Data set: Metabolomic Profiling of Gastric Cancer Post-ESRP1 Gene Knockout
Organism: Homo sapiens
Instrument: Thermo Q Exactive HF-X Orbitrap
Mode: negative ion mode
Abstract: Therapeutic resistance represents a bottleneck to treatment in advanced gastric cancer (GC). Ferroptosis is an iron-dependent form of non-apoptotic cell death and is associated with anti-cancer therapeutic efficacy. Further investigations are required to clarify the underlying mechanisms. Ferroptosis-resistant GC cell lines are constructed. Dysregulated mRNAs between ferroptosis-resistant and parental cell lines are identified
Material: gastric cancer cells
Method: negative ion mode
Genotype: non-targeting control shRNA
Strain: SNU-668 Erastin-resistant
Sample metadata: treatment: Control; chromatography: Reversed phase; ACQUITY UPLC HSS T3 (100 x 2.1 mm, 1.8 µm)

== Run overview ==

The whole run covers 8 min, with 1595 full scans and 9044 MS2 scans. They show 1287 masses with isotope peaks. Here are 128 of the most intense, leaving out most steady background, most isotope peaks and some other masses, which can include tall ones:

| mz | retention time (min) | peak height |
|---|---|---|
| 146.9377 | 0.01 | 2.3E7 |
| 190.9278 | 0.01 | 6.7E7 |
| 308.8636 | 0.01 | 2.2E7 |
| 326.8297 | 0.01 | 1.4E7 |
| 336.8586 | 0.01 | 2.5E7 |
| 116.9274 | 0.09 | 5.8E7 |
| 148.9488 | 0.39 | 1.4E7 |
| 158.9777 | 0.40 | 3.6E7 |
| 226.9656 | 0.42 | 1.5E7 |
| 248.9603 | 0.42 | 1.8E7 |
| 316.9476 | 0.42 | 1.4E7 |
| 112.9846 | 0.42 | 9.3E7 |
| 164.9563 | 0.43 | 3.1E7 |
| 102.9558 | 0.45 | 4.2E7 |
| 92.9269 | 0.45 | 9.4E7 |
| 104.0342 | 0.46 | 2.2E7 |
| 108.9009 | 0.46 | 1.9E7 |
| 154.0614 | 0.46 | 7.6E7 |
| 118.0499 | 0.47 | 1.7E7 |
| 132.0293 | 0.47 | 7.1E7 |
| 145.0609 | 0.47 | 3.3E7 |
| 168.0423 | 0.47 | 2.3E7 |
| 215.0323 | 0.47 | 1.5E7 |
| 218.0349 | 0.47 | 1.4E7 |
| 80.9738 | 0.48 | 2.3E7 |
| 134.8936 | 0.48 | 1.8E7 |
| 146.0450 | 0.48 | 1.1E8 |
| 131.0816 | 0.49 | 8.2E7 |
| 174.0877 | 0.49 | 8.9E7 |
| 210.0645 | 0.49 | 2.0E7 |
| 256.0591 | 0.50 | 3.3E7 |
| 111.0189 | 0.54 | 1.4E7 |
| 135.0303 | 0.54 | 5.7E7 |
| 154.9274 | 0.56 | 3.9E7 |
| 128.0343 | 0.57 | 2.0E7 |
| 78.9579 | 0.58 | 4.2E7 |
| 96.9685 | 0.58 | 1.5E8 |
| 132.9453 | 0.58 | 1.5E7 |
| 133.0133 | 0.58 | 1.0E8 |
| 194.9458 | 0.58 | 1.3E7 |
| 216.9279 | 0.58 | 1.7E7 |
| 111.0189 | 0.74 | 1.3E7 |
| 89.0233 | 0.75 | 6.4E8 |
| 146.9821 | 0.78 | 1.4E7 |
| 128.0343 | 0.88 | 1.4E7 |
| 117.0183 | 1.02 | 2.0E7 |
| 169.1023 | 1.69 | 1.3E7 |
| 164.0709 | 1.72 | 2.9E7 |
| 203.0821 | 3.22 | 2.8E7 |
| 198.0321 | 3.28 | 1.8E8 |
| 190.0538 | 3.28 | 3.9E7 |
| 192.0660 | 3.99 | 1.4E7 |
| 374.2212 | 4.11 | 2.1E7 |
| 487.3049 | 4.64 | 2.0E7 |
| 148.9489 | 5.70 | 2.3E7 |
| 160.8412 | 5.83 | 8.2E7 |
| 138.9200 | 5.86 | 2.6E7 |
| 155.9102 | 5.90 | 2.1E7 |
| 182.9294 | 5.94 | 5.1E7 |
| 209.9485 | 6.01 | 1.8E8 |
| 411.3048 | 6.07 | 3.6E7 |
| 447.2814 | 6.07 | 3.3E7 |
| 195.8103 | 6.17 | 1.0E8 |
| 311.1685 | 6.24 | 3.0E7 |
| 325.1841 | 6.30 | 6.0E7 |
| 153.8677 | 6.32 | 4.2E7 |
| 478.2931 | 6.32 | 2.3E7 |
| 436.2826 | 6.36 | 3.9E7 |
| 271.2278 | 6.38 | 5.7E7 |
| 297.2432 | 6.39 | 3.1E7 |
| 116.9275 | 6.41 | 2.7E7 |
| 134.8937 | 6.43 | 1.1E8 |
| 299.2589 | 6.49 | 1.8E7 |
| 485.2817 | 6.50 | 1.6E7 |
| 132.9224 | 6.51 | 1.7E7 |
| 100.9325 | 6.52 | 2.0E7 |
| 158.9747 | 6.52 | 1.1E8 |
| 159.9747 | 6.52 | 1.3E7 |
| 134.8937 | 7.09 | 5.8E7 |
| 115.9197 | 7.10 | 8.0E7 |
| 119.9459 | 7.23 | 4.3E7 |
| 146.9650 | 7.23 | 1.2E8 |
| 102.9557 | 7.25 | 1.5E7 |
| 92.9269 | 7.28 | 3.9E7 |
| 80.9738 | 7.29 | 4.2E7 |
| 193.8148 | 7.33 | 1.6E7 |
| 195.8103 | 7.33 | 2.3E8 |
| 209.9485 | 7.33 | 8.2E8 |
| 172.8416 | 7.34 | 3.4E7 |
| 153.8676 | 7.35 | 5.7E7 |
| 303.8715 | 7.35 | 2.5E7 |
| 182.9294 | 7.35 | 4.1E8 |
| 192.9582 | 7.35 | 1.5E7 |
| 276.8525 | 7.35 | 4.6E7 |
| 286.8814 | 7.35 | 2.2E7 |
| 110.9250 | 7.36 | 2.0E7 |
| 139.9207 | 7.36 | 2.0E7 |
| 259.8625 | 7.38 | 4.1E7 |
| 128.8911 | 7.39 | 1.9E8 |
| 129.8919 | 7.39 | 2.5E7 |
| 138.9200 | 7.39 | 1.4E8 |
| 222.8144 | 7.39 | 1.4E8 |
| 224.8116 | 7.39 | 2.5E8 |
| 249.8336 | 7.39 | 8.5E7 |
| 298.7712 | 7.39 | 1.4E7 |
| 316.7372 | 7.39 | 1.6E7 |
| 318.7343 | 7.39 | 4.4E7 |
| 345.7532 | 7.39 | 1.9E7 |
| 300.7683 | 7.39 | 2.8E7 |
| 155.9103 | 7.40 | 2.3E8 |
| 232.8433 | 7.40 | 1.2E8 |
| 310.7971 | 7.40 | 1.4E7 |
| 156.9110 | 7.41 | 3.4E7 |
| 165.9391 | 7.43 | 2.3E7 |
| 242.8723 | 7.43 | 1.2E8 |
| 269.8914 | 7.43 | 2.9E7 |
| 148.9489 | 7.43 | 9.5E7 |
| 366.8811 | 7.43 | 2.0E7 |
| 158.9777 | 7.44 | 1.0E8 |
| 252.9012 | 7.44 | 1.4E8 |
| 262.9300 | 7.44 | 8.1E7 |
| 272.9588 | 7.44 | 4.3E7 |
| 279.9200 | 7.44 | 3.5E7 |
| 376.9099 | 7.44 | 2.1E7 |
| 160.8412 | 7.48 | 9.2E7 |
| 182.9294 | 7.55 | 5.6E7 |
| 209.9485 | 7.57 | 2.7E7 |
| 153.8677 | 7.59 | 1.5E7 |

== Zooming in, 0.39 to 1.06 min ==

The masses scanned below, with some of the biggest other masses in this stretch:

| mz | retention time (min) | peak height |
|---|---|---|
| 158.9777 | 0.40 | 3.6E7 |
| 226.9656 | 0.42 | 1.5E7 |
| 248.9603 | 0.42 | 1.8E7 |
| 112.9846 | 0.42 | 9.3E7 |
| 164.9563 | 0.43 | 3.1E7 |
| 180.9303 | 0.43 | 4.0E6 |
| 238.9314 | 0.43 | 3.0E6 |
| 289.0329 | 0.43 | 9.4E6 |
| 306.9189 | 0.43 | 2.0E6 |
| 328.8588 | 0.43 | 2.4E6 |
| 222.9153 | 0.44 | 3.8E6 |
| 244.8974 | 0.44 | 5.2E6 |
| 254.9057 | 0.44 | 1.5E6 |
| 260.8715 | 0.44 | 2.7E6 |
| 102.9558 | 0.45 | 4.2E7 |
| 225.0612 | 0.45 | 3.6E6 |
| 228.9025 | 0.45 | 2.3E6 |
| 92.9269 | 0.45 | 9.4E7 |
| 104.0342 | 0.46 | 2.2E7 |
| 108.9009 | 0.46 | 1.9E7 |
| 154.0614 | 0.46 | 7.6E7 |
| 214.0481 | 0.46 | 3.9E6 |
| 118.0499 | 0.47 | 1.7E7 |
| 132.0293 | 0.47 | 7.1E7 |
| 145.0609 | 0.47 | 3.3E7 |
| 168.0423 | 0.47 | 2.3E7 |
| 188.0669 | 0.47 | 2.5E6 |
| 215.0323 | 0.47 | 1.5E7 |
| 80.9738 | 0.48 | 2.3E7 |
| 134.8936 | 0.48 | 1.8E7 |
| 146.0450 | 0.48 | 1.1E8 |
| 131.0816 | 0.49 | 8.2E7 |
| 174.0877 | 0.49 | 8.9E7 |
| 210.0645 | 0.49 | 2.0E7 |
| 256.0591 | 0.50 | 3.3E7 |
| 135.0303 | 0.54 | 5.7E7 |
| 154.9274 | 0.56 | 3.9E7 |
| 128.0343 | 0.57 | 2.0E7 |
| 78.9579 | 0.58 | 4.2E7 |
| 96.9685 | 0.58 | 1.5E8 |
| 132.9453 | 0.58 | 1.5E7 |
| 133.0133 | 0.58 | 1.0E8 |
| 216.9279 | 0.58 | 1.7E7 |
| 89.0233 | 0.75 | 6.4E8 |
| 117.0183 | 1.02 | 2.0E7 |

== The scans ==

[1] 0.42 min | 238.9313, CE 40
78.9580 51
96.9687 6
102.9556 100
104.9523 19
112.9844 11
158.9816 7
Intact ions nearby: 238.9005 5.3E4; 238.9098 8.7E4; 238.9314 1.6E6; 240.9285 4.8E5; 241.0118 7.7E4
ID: Likely inorganic or metal-containing ion. (p = 0.80)

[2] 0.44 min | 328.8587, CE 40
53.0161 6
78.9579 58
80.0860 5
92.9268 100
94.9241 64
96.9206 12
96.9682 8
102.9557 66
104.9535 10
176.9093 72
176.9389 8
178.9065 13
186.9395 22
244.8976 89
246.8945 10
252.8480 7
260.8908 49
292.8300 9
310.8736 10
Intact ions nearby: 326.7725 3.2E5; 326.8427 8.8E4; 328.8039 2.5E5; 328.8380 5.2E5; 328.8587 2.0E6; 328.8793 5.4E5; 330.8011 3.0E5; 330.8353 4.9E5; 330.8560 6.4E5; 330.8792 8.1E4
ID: Likely inorganic or metal-containing ion. (p = 0.80)

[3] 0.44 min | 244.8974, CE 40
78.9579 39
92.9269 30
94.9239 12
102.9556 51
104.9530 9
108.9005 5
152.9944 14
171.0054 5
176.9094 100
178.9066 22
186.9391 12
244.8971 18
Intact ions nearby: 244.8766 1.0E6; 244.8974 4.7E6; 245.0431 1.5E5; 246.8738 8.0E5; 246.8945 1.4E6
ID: Likely inorganic or metal-containing ion. (p = 0.80)

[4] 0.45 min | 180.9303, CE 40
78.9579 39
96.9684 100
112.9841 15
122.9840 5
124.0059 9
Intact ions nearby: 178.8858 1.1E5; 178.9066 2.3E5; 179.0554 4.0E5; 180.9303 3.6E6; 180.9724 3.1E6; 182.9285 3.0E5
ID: Likely inorganic or metal-containing ion. (p = 0.80)

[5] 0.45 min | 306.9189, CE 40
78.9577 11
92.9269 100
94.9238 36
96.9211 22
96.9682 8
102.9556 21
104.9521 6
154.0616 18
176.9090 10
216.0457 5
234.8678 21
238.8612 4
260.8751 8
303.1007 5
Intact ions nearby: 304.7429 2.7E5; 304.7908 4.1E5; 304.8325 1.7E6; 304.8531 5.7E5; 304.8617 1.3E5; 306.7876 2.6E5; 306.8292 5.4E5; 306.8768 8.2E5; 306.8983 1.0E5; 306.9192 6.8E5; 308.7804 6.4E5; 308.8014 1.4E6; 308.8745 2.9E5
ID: Likely inorganic or metal-containing ion. (p = 0.80) The spectrum may be mixed.

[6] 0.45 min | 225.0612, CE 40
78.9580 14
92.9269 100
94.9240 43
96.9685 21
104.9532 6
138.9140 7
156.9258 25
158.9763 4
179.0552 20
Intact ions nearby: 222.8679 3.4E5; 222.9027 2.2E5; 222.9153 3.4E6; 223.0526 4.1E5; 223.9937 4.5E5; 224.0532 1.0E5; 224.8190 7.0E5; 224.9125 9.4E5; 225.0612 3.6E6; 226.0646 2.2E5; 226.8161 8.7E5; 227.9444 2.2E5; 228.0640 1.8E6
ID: The ion is C7H13O8-. Some main peaks are unassigned, so the spectrum may be mixed.

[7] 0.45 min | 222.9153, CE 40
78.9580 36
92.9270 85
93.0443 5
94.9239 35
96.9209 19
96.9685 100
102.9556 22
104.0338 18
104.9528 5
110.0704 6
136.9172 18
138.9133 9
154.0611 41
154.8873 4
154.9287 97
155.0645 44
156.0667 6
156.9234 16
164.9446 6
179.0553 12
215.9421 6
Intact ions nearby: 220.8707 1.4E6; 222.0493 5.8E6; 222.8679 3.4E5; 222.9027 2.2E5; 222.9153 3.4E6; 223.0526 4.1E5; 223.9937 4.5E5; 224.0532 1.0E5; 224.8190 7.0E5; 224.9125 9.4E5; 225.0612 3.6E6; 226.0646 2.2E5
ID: Likely inorganic or metal-containing ion. (p = 0.80)

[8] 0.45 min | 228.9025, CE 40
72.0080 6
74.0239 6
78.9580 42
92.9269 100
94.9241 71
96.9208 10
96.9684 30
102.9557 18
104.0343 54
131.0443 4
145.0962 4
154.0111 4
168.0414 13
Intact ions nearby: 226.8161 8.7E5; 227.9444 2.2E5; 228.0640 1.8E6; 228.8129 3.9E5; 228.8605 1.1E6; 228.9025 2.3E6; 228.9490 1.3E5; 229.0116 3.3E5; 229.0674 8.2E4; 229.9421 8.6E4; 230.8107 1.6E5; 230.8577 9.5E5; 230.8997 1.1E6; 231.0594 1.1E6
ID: Likely inorganic or metal-containing ion. (p = 0.80)

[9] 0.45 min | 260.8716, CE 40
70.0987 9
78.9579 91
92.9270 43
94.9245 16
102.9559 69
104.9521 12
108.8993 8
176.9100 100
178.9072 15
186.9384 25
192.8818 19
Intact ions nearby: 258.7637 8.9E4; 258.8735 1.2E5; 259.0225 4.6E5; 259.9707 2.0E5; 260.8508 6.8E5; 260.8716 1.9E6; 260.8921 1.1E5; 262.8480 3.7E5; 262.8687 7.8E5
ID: Likely inorganic or metal-containing ion. (p = 0.80)

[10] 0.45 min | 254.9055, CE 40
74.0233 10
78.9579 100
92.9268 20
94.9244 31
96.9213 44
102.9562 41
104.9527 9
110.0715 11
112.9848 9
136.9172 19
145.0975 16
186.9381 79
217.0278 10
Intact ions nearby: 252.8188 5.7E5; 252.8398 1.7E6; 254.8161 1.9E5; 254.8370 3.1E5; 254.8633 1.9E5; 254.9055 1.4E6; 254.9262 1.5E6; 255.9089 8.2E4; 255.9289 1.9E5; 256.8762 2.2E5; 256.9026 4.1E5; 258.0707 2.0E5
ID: Likely inorganic or metal-containing ion. (p = 0.80) The spectrum may be mixed.

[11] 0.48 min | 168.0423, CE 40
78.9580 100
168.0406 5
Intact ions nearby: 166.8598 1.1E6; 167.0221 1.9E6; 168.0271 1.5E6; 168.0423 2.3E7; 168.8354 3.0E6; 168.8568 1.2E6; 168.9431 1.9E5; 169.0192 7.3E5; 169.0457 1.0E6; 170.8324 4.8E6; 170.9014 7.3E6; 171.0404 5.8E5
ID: Tentatively Demanyl phosphate, CN(C)CCOP(=O)(O)O (C4H12NO4P, [M-H]-). (p = 0.67). Likely class: Organic phosphoric acids and derivatives.
Candidates for C4H12NO4P [M-H]-, with the chance of each:
0.67 Demanyl phosphate, CN(C)CCOP(=O)(O)O
0.33 other
Peak assignments:
78.9580 O3P- (C4H11NO lost)
168.0406 precursor

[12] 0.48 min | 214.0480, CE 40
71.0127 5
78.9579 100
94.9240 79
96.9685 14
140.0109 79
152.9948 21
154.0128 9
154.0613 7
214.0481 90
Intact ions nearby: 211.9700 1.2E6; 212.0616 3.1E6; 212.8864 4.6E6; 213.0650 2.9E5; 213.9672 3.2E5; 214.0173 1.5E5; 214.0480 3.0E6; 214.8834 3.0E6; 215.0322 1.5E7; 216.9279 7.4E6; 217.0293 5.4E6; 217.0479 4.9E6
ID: Elutes with scan 11, and together they fit one molecule, C4H12NO4P, as [M-H]- there and [M+HCOO]- here. That would make the ion C5H13NO6P-.
Peak assignments:
71.0127 C3H3O2-
78.9579 O3P- (C5H13NO3 lost)
96.9685 H2O4P- (C5H11NO2 lost)
140.0109 C2H7NO4P- (C3H6O2 lost)
152.9948 C3H6O5P- (C2H7NO lost)
214.0481 precursor

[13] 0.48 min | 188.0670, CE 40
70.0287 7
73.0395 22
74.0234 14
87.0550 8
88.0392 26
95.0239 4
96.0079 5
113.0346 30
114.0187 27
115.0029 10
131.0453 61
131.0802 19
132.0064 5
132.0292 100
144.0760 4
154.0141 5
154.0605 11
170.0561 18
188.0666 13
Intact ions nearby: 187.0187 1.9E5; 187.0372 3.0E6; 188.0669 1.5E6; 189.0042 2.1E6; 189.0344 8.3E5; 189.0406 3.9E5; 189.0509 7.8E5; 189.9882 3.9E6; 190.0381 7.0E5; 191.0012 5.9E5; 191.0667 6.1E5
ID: C6H10N3O4-; most likely C6H11N3O4 as [M-H]-. No structure assigned. (p = 0.79). Likely class: Carboxylic acids and derivatives.
Candidates for C6H11N3O4 [M-H]-, with the chance of each:
0.08 Glycyl-asparagine, NCC(=O)NC(CC(N)=O)C(=O)O
0.07 Gly-Gly-Gly, NCC(=O)NCC(=O)NCC(=O)O
0.85 other
Peak assignments:
70.0287 C3H4NO- (C3H6N2O3 lost)
73.0395 C2H5N2O- (C4H5NO3 lost)
74.0234 C2H4NO2- (C4H6N2O2 lost)
87.0550 C3H7N2O- (C3H3NO3 lost)
88.0392 C3H6NO2- (C3H4N2O2 lost)
95.0239 C4H3N2O- (C2H7NO3 lost)
96.0079 C4H2NO2- (C2H8N2O2 lost)
113.0346 C4H5N2O2- (C2H5NO2 lost)
114.0187 C4H4NO3- (C2H6N2O lost)
115.0029 C4H3O4- (C2H7N3 lost)
131.0453 C4H7N2O3- (C2H3NO lost)
132.0292 C4H6NO4- (C2H4N2 lost)
144.0760 C5H10N3O2- (CO2 lost)
170.0561 C6H8N3O3- (H2O lost)
188.0666 precursor

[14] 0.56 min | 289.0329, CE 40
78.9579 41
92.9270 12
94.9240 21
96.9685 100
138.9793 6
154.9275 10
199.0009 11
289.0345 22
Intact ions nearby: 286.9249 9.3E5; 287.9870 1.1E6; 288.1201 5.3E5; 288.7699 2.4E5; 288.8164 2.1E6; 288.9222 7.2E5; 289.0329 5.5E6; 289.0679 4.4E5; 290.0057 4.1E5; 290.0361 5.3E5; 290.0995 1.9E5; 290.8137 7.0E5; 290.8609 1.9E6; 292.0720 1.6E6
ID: C7H14O10P-; most likely C7H15O10P as [M-H]-. No structure assigned. (p = 0.99). Likely class: Organooxygen compounds.
Candidates for C7H15O10P [M-H]-, with the chance of each:
0.11 O=CC(O)C(O)C(O)C(O)C(O)COP(=O)(O)O
0.06 O=P(O)(O)OCC1OC(O)(CO)C(O)C(O)C1O
0.83 other
Peak assignments:
78.9579 O3P-
96.9685 H2O4P- (C7H12O6 lost)
138.9793 C2H4O5P- (C5H10O5 lost)
199.0009 C4H8O7P- (C3H6O3 lost)

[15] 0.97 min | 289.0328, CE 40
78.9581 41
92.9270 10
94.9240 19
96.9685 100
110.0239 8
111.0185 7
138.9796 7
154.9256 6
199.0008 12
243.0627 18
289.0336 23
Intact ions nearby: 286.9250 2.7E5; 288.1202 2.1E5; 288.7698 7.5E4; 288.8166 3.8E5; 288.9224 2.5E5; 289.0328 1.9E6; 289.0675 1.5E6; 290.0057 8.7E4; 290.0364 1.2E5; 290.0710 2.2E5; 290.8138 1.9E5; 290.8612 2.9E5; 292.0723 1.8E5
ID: C7H14O10P-; most likely C7H15O10P as [M-H]-. No structure assigned. This scan alone may not settle the call. (p = 0.93) The spectrum may be mixed.
Peak assignments:
78.9581 O3P-
96.9685 H2O4P- (C7H12O6 lost)
138.9796 C2H4O5P- (C5H10O5 lost)
199.0008 C4H8O7P- (C3H6O3 lost)
289.0336 precursor

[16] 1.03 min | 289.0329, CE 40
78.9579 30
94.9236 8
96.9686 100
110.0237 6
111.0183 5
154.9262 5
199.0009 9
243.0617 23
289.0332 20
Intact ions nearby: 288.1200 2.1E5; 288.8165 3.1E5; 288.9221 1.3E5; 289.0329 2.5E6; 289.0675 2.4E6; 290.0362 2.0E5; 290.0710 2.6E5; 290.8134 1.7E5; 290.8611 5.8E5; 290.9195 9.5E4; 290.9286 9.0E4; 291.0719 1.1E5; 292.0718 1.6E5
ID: C7H14O10P-; most likely C7H15O10P as [M-H]-. No structure assigned. (p = 0.99). Likely class: Organooxygen compounds.
Peak assignments:
78.9579 O3P-
96.9686 H2O4P- (C7H12O6 lost)
289.0332 precursor

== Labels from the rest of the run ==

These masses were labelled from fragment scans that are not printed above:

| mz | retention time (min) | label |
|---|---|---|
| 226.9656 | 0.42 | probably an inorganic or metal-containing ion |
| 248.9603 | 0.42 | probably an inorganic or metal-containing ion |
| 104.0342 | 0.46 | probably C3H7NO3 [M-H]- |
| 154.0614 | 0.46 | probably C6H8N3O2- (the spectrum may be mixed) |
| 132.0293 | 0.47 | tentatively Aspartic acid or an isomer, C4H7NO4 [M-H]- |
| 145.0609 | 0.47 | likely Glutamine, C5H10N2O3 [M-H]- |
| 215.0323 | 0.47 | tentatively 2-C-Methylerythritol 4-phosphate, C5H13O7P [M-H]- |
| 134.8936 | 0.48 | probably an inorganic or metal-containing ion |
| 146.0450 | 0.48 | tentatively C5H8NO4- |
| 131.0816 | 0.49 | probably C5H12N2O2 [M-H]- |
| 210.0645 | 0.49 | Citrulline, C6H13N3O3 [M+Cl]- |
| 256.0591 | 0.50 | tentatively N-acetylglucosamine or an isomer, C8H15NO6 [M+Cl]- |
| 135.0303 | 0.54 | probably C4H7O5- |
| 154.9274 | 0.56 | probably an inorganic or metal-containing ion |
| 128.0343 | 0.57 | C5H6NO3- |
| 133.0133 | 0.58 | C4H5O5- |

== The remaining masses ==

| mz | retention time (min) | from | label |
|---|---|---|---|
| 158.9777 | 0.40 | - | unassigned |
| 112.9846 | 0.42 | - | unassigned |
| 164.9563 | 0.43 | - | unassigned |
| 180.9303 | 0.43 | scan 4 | probably an inorganic or metal-containing ion |
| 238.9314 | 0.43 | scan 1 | probably an inorganic or metal-containing ion |
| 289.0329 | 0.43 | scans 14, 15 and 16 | probably C7H15O10P [M-H]- |
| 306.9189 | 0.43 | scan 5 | probably an inorganic or metal-containing ion |
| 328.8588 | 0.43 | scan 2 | probably an inorganic or metal-containing ion |
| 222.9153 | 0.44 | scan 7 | probably an inorganic or metal-containing ion |
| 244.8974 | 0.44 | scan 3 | probably an inorganic or metal-containing ion |
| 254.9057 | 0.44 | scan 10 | probably an inorganic or metal-containing ion |
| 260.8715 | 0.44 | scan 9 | probably an inorganic or metal-containing ion |
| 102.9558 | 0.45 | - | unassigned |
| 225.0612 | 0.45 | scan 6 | probably C7H13O8- (the spectrum may be mixed) |
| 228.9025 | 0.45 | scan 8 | probably an inorganic or metal-containing ion |
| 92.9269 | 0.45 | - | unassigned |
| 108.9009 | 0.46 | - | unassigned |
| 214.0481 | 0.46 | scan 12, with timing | probably [M+HCOO]- of the molecule that gives 168.0423 (tentatively Demanyl phosphate) |
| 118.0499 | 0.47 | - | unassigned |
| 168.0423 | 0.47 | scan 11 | tentatively Demanyl phosphate, C4H12NO4P [M-H]- |
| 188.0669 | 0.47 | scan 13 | probably C6H11N3O4 [M-H]- |
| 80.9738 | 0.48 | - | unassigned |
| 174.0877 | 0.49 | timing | probably [M-H]- of the molecule that gives 210.0645 (Citrulline) |
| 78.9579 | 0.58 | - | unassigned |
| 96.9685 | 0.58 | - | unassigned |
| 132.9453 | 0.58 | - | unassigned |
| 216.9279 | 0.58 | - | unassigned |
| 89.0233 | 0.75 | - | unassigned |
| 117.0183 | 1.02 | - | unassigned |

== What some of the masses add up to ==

- At 0.47 min, 2 masses probably come from one molecule, tentatively Demanyl phosphate (C4H12NO4P): 168.0423 [M-H]- and 214.0481 [M+HCOO]-.
- At 0.49 min, 2 masses probably come from one molecule, Citrulline (C6H13N3O3): 210.0645 [M+Cl]- and 174.0877 [M-H]-.